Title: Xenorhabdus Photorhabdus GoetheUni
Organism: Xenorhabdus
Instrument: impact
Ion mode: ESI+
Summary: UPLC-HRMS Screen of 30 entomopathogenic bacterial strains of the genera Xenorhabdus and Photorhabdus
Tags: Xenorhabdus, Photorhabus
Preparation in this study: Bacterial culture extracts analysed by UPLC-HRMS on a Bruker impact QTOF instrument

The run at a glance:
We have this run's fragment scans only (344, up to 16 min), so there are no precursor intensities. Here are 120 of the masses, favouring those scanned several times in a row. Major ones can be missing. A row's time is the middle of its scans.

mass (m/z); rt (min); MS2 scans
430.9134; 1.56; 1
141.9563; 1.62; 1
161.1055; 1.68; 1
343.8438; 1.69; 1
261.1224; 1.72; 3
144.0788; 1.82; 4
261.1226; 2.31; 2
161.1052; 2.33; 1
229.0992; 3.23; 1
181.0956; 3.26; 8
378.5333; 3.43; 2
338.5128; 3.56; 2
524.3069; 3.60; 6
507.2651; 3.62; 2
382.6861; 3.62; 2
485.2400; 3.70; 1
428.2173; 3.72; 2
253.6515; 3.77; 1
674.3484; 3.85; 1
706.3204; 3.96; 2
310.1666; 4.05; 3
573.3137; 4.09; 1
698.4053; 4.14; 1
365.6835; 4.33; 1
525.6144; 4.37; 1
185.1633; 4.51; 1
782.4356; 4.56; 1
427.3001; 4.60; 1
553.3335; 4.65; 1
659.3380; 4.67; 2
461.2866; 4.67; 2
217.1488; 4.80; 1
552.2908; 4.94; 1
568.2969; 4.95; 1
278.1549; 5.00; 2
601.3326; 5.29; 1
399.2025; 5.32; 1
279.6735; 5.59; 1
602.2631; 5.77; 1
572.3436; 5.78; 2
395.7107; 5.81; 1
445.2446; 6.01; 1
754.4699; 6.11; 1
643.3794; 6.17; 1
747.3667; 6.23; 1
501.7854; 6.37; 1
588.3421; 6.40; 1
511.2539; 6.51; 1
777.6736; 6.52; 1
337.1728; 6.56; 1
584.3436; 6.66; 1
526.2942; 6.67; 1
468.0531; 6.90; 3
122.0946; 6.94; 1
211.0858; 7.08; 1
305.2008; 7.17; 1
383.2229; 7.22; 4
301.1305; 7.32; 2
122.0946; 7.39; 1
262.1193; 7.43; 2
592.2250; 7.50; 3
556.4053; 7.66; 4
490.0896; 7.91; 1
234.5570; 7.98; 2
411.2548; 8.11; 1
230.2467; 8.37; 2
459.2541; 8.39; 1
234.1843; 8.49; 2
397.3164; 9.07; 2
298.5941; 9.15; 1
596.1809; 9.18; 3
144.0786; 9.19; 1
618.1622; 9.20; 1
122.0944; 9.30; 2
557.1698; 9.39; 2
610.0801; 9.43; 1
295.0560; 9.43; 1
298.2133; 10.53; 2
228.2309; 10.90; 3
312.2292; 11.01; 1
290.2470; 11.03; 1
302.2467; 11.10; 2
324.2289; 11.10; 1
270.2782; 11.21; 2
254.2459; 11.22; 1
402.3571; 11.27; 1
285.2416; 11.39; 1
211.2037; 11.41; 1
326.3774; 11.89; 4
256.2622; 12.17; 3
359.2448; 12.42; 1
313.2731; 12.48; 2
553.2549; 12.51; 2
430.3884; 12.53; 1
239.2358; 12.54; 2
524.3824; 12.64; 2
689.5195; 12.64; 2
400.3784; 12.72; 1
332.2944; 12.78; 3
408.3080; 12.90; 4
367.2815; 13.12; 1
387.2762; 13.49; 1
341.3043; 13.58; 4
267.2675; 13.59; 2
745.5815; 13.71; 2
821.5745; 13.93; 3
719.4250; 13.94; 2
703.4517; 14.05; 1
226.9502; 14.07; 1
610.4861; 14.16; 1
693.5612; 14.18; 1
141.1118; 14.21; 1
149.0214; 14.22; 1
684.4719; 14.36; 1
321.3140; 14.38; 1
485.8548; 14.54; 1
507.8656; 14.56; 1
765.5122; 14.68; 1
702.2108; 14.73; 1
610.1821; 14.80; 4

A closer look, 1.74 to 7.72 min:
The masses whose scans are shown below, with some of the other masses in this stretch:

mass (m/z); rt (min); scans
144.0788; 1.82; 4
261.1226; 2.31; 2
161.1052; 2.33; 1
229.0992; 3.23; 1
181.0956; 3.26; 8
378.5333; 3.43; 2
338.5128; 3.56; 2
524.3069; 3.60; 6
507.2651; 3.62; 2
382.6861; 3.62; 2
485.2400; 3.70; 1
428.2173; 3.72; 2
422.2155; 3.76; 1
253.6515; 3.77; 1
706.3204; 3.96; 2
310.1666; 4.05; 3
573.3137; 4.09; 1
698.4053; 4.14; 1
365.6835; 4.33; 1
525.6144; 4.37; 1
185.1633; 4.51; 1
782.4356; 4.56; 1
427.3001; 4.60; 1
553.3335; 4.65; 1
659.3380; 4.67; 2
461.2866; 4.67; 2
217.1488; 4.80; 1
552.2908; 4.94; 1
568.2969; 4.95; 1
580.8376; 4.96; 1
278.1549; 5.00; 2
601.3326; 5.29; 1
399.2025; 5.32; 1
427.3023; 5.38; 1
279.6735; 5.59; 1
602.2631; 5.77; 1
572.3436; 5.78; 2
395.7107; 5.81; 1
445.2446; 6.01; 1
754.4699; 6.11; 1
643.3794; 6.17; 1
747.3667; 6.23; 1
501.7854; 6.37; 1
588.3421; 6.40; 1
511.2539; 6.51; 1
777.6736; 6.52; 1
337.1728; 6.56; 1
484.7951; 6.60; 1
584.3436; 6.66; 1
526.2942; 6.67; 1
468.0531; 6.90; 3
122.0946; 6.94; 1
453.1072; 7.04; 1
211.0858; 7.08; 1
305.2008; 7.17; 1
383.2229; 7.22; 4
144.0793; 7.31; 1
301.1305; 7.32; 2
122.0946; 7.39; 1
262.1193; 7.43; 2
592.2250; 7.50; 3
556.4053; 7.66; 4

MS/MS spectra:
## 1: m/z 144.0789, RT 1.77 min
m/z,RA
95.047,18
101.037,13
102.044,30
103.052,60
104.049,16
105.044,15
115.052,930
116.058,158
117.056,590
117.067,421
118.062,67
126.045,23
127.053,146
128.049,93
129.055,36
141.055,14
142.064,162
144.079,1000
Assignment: Composition C10H10N+; not identified further. (p = 0.92).
Assigned peaks:
- m/z 103.052 C8H7+ (C2H3N lost)
- m/z 115.052 C9H7+ (CH3N lost)
- m/z 127.053 C10H7+ (NH3 lost)
- m/z 128.049 C9H6N+ (CH4 lost)
- m/z 144.079 C10H10N+ (precursor)

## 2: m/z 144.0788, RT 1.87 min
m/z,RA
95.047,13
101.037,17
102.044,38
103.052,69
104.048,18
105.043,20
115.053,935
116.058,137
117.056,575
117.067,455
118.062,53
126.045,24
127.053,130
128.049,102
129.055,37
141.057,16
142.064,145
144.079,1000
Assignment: Composition C10H10N+; not identified further. (p = 0.92).
Assigned peaks:
- m/z 103.052 C8H7+ (C2H3N lost)
- m/z 115.053 C9H7+ (CH3N lost)
- m/z 127.053 C10H7+ (NH3 lost)
- m/z 128.049 C9H6N+ (CH4 lost)
- m/z 144.079 C10H10N+ (precursor)

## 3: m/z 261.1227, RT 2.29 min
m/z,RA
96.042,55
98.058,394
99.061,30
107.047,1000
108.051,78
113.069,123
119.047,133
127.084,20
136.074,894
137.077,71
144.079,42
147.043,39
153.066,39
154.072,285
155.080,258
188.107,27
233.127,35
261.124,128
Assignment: Neutral formula C14H16N2O3 ([M+H]+); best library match cyclo(tyrosyl-prolyl), SMILES O=C1C(Cc2ccc(O)cc2)N=C(O)C2CCCN12.
Assigned peaks:
- m/z 96.042 C5H6NO+
- m/z 98.058 C5H8NO+
- m/z 107.047 C7H7O+ hydroxybenzyl
- m/z 113.069 C5H9N2O+
- m/z 119.047 C8H7O+
- m/z 127.084 C6H11N2O+
- m/z 136.074 C8H10NO+ tyrosine immonium
- m/z 147.043 C9H7O2+
- m/z 153.066 C7H9N2O2+ (piece *C1N=C(O)C2CCCN2C1=O)
- m/z 155.080 C7H11N2O2+ (piece *C1N=C(O)C2CCCN2C1=O)
- m/z 188.107 C12H14NO+ (C2H3NO2 lost)
- m/z 233.127 C13H17N2O2+ (CO lost)
- m/z 261.124 C14H17N2O3+ (precursor)

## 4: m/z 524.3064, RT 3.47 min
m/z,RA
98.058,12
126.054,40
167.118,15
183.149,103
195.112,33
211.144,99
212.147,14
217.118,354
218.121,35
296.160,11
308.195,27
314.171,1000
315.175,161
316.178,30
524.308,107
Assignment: Likely formula C25H41N5O7 ([M+H]+, ion C25H42N5O7+). (p = 0.99).
Assigned peaks:
- m/z 126.054 C6H8NO2+
- m/z 183.149 C10H19N2O+
- m/z 211.144 C11H19N2O2+
- m/z 524.308 C25H42N5O7+ (precursor)
Possible structures for C25H41N5O7 [M+H]+ (probability):
- 16% CCC(C)C(NC(=O)C1CCCN1)C(=O)N1CCCC1C(=O)N1CCCC1C(=O)NC(C(=O)O)C(C)O (in silico)
- 8% CC(C)CC(NC(=O)C1CCCN1)C(=O)N1CCCC1C(=O)N1CCCC1C(=O)NC(C(=O)O)C(C)O (in silico)
- 76% something else

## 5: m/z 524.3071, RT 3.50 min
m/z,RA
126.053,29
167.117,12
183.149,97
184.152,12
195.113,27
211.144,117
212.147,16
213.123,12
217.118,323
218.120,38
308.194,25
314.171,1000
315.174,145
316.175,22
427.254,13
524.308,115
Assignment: Likely formula C25H41N5O7 ([M+H]+, ion C25H42N5O7+). (p = 0.98).
Assigned peaks:
- m/z 183.149 C10H19N2O+
- m/z 524.308 C25H42N5O7+ (precursor)
Possible structures for C25H41N5O7 [M+H]+ (probability):
- 16% CCC(C)C(NC(=O)C1CCCN1)C(=O)N1CCCC1C(=O)N1CCCC1C(=O)NC(C(=O)O)C(C)O (in silico)
- 8% CC(C)CC(NC(=O)C1CCCN1)C(=O)N1CCCC1C(=O)N1CCCC1C(=O)NC(C(=O)O)C(C)O (in silico)
- 76% something else

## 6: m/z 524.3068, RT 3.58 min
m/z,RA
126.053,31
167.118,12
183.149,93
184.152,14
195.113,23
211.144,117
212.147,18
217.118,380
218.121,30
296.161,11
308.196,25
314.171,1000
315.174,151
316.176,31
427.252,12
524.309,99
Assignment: Likely formula C25H41N5O7 ([M+H]+, ion C25H42N5O7+). (p = 0.98). Likely class: Polypeptides.
Assigned peaks:
- m/z 183.149 C10H19N2O+
- m/z 524.309 C25H42N5O7+ (precursor)
Possible structures for C25H41N5O7 [M+H]+ (probability):
- 16% CCC(C)C(NC(=O)C1CCCN1)C(=O)N1CCCC1C(=O)N1CCCC1C(=O)NC(C(=O)O)C(C)O (in silico)
- 8% CC(C)CC(NC(=O)C1CCCN1)C(=O)N1CCCC1C(=O)N1CCCC1C(=O)NC(C(=O)O)C(C)O (in silico)
- 76% something else

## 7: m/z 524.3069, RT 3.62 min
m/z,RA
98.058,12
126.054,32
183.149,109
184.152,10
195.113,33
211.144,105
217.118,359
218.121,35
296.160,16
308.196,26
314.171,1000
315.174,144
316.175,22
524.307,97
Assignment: Likely formula C25H41N5O7 ([M+H]+, ion C25H42N5O7+). (p = 0.99).
Assigned peaks:
- m/z 183.149 C10H19N2O+
- m/z 524.307 C25H42N5O7+ (precursor)
Possible structures for C25H41N5O7 [M+H]+ (probability):
- 16% CCC(C)C(NC(=O)C1CCCN1)C(=O)N1CCCC1C(=O)N1CCCC1C(=O)NC(C(=O)O)C(C)O (in silico)
- 8% CC(C)CC(NC(=O)C1CCCN1)C(=O)N1CCCC1C(=O)N1CCCC1C(=O)NC(C(=O)O)C(C)O (in silico)
- 76% something else

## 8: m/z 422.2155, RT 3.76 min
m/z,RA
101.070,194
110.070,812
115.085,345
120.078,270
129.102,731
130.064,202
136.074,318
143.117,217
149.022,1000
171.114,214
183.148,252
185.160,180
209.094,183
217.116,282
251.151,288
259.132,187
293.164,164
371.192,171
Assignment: By mass alone: 115.085 C5H11N2O+, 101.070 C4H9N2O+. No formula scored well. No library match.

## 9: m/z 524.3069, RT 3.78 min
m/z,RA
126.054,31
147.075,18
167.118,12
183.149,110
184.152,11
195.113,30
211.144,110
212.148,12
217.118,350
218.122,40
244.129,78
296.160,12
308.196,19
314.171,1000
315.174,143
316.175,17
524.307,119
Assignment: Likely formula C25H41N5O7 ([M+H]+, ion C25H42N5O7+). (p = 0.98).
Assigned peaks:
- m/z 183.149 C10H19N2O+
- m/z 524.307 C25H42N5O7+ (precursor)
Possible structures for C25H41N5O7 [M+H]+ (probability):
- 16% CCC(C)C(NC(=O)C1CCCN1)C(=O)N1CCCC1C(=O)N1CCCC1C(=O)NC(C(=O)O)C(C)O (in silico)
- 8% CC(C)CC(NC(=O)C1CCCN1)C(=O)N1CCCC1C(=O)N1CCCC1C(=O)NC(C(=O)O)C(C)O (in silico)
- 76% something else

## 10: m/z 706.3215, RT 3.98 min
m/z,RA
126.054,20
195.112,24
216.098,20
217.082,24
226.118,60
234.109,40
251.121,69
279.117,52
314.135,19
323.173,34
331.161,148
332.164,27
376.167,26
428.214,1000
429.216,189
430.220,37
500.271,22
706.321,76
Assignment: Likely formula C32H47N7O9S ([M+H]+, ion C32H48N7O9S+). (p = 0.98).
Possible structures for C32H47N7O9S [M+H]+ (probability):
- 21% CSCCC(N)C(=O)NC(Cc1ccccc1)C(=O)N1CCCC1C(=O)N1CCCC1C(=O)NC(CCC(N)=O)C(=O)NC(CO)C(=O)O (in silico)
- 79% something else

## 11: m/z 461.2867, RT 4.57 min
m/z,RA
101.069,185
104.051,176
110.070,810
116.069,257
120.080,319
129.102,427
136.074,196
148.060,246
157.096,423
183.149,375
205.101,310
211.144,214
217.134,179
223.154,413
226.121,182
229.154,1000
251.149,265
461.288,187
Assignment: By mass alone: 116.069 C5H10NO2+, 101.069 C4H9N2O+. No formula scored well. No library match.

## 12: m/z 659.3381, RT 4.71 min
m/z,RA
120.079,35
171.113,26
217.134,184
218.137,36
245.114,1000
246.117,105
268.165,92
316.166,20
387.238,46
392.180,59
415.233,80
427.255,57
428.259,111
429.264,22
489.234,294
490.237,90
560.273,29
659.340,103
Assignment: Likely CC(NC(=O)C(N)C(C)C)C(=O)N1CCCC1C(=O)NC(Cc1ccccc1)C(=O)N1CCCC1C(=O)NC(CCC(=O)O)C(=O)O or a close isomer (C32H46N6O9, [M+H]+). (p = 0.79). Likely class: Carboxylic acids and derivatives.
Assigned peaks:
- m/z 217.134 C13H17N2O+
- m/z 659.340 C32H47N6O9+ (precursor)

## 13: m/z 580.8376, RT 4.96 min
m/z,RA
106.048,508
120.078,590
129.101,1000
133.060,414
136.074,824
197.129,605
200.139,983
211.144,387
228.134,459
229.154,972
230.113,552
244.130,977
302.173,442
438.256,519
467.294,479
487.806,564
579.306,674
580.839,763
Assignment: By mass alone: 106.048 C3H8NO3+. No formula scored well. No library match.

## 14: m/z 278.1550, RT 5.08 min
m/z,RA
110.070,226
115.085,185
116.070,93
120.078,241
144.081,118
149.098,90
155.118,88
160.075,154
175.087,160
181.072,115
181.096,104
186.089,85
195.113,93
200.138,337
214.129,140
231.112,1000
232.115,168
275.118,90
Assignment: By mass alone: 116.070 C5H10NO2+, 115.085 C5H11N2O+. No formula scored well. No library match.

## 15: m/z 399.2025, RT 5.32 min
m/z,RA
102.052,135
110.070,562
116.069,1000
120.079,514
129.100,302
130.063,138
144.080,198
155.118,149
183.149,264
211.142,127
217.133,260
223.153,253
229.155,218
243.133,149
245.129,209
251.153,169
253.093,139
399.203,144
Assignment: By mass alone: 155.118 C8H15N2O+, 116.069 C5H10NO2+. Candidate ion formulas, none certain: C21H27N4O4+ 0.11. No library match.

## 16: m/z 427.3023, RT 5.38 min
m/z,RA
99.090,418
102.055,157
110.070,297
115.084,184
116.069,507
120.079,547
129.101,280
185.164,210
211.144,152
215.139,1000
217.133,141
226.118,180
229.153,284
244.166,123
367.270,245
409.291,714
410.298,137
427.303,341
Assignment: Likely leupeptin, CC(=O)NC(CC(C)C)C(=O)NC(CC(C)C)C(=O)NC(C=O)CCCNC(=N)N or a close isomer (C20H38N6O4, [M+H]+). This scan alone may not settle the call. (p = 0.74).
Assigned peaks:
- m/z 99.090 C5H11N2+
- m/z 102.055 C4H8NO2+
- m/z 110.070 C5H8N3+
- m/z 116.069 C5H10NO2+
- m/z 120.079 C8H10N+
- m/z 129.101 C6H13N2O+
- m/z 185.164 C10H21N2O+
- m/z 217.133 C13H17N2O+
- m/z 229.153 C11H21N2O3+
- m/z 244.166 C11H22N3O3+
- m/z 367.270 C19H35N4O3+ (CH4N2O lost)
- m/z 409.291 C20H37N6O3+ (H2O lost)
- m/z 427.303 C20H39N6O4+ (precursor)
Possible structures for C20H38N6O4 [M+H]+ (probability):
- 21% leupeptin, CC(=O)NC(CC(C)C)C(=O)NC(CC(C)C)C(=O)NC(C=O)CCCNC(=N)N
- 3% Acetyl-leucyl-isoleucyl-argininal, CCC(C)C(NC(=O)C(CC(C)C)NC(C)=O)C(=O)NC(C=O)CCCNC(=N)N
- 76% something else

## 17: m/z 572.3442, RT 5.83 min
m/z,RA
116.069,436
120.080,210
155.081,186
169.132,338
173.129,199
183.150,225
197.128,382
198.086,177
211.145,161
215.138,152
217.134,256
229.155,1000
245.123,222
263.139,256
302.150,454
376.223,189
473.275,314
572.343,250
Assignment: Tentative composition C30H46N5O6+. This scan alone may not settle the call. (p = 0.65).
Assigned peaks:
- m/z 116.069 C5H10NO2+
- m/z 120.080 C8H10N+
- m/z 155.081 C7H11N2O2+
- m/z 169.132 C9H17N2O+
- m/z 173.129 C13H17+
- m/z 198.086 C8H12N3O3+
- m/z 211.145 C16H19+
- m/z 215.138 C10H19N2O3+
- m/z 217.134 C13H17N2O+
- m/z 229.155 C16H21O+
- m/z 245.123 C9H17N4O4+
- m/z 473.275 C25H37N4O5+ (C5H9NO lost)
- m/z 572.343 C30H46N5O6+ (precursor)
Possible structures for C30H45N5O6 [M+H]+ (probability):
- 16% CC(C)CC(NC(=O)C(Cc1ccccc1)NC(=O)C1CCCN1C(=O)C1CCCN1C(=O)C(N)C(C)C)C(=O)O
- 84% something else

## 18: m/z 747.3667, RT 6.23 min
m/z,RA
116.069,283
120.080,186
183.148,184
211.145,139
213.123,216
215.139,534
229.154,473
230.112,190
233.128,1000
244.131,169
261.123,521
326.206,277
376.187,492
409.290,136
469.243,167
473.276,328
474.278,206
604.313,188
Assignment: Likely formula C39H50N6O9 ([M+H]+, ion C39H51N6O9+). This scan alone may not settle the call. (p = 0.88).
Assigned peaks:
- m/z 116.069 C5H10NO2+
- m/z 120.080 C8H10N+
- m/z 183.148 C10H19N2O+
- m/z 229.154 C11H21N2O3+
- m/z 230.112 C9H16N3O4+
- m/z 244.131 C15H18NO2+

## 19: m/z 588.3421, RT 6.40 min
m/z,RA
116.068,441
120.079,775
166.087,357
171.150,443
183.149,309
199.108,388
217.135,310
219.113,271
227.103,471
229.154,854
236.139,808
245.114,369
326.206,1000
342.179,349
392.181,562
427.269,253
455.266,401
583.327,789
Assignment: By mass alone: 116.068 C5H10NO2+. No formula scored well. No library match.

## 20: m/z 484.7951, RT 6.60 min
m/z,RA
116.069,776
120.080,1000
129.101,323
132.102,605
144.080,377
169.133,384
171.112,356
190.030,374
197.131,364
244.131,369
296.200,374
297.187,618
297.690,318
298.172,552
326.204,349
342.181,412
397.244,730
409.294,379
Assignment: By mass alone: 132.102 C6H14NO2+, 116.069 C5H10NO2+. No formula scored well. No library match.

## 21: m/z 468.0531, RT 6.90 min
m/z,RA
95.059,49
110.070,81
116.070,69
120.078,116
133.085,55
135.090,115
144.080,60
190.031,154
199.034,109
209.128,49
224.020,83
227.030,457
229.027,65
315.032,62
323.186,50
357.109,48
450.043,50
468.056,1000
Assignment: Losses from the precursor: H2O to 450.043. By mass alone: 144.080 C10H10N+, 116.070 C5H10NO2+. Candidate ion formulas, none certain: C14H18N3O13S+ 0.17; C14H20N3O11P2+ 0.11. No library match.

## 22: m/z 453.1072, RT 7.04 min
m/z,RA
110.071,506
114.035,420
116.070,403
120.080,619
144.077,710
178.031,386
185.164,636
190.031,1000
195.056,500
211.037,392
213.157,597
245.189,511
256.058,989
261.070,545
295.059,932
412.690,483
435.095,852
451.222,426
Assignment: Losses from the precursor: H2O to 435.095. By mass alone: 116.070 C5H10NO2+. Candidate ion formulas, none certain: C18H21N4O8S+ 0.10. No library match.

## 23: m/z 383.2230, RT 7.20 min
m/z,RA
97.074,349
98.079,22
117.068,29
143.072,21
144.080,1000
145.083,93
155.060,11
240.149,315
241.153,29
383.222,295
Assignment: Tentative composition C25H27N4+. (p = 0.81).
Assigned peaks:
- m/z 97.074 C5H9N2+
- m/z 144.080 C10H10N+
- m/z 240.149 C15H18N3+
- m/z 383.222 C25H27N4+ (precursor)

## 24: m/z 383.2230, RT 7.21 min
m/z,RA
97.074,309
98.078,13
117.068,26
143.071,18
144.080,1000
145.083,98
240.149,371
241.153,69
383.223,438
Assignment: Tentative composition C25H27N4+. (p = 0.81).
Assigned peaks:
- m/z 97.074 C5H9N2+
- m/z 144.080 C10H10N+
- m/z 240.149 C15H18N3+
- m/z 383.223 C25H27N4+ (precursor)

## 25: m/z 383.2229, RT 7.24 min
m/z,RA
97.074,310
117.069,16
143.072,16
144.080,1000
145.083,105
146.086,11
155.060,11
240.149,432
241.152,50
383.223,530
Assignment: Tentative composition C25H27N4+. (p = 0.81).
Assigned peaks:
- m/z 97.074 C5H9N2+
- m/z 144.080 C10H10N+
- m/z 240.149 C15H18N3+
- m/z 383.223 C25H27N4+ (precursor)

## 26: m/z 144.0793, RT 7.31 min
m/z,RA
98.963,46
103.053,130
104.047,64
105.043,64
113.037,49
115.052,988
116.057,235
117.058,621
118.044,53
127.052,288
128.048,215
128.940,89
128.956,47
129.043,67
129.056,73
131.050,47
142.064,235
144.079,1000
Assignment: Composition C10H10N+; not identified further. (p = 1.00).
Assigned peaks:
- m/z 103.053 C8H7+ (C2H3N lost)
- m/z 104.047 C7H6N+ (C3H4 lost)
- m/z 113.037 C9H5+ (CH5N lost)
- m/z 115.052 C9H7+ (CH3N lost)
- m/z 127.052 C10H7+ (NH3 lost)
- m/z 128.048 C9H6N+ (CH4 lost)
- m/z 144.079 C10H10N+ (precursor)

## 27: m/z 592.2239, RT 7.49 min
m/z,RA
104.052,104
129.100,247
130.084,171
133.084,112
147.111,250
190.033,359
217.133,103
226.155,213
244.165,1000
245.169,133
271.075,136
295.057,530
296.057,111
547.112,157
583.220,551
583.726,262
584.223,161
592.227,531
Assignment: No formula scored well. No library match.

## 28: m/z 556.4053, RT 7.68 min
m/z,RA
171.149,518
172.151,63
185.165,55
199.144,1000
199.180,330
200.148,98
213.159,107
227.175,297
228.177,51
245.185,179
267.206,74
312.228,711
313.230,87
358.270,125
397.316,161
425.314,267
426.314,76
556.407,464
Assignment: Tentatively CCC(C)C(NC(=O)C(CC(C)C)NC(=O)C(NC(=O)C(N)C(C)C)C(C)C)C(=O)NC(CC(C)C)C(=O)O or a related isomer (C28H53N5O6, [M+H]+). (p = 0.51).
Assigned peaks:
- m/z 171.149 C9H19N2O+
- m/z 185.165 C10H21N2O+
- m/z 199.144 C10H19N2O2+
- m/z 199.180 C11H23N2O+
- m/z 312.228 C16H30N3O3+
- m/z 358.270 C18H36N3O4+
- m/z 425.314 C27H41N2O2+
- m/z 556.407 C28H54N5O6+ (precursor)

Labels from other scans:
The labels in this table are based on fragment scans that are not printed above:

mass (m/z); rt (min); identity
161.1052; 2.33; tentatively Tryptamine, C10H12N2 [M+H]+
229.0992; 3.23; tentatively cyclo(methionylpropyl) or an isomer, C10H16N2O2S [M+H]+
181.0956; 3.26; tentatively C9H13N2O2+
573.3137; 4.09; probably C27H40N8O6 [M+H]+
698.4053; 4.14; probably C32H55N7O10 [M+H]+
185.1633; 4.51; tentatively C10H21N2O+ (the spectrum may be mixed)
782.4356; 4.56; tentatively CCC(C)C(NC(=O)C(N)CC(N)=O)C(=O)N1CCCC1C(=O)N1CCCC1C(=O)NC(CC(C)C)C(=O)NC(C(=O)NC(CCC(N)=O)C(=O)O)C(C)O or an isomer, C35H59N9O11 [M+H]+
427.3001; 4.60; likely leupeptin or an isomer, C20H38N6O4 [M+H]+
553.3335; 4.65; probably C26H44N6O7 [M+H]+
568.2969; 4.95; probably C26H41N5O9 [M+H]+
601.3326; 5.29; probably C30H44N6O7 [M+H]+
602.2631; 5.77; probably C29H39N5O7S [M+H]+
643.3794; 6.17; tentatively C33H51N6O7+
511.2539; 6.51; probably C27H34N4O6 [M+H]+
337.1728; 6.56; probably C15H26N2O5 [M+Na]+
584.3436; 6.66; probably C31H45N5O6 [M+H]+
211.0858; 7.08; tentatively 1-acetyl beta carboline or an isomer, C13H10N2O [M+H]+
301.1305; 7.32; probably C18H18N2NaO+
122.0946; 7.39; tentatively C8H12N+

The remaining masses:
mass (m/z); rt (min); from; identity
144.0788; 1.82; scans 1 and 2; C10H10N+
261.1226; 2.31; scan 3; putatively cyclo(tyrosyl-prolyl), C14H16N2O3 [M+H]+
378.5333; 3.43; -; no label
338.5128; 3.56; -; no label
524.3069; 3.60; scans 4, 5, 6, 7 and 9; probably C25H41N5O7 [M+H]+
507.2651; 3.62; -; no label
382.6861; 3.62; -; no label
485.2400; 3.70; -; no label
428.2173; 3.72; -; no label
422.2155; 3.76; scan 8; no label
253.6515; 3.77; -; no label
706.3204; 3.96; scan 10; probably C32H47N7O9S [M+H]+
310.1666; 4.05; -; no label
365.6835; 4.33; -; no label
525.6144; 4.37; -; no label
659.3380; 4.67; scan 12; likely CC(NC(=O)C(N)C(C)C)C(=O)N1CCCC1C(=O)NC(Cc1ccccc1)C(=O)N1CCCC1C(=O)NC(CCC(=O)O)C(=O)O or an isomer, C32H46N6O9 [M+H]+
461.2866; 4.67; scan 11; no label
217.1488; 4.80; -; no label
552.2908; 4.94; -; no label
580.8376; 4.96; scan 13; no label
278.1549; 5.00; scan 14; no label
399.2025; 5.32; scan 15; no label
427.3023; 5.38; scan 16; likely leupeptin or an isomer, C20H38N6O4 [M+H]+
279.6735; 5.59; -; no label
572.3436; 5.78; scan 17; tentatively C30H46N5O6+
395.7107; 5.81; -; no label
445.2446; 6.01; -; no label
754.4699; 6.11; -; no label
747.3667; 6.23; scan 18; probably C39H50N6O9 [M+H]+
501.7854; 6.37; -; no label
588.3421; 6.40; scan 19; no label
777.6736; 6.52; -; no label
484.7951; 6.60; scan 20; no label
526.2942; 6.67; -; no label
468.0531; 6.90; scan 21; no label
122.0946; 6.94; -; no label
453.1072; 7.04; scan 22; no label
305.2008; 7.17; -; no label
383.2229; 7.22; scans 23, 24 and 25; tentatively C25H27N4+
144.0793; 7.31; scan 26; C10H10N+
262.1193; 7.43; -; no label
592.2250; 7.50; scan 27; no label
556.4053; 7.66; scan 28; tentatively CCC(C)C(NC(=O)C(CC(C)C)NC(=O)C(NC(=O)C(N)C(C)C)C(C)C)C(=O)NC(CC(C)C)C(=O)O or an isomer, C28H53N5O6 [M+H]+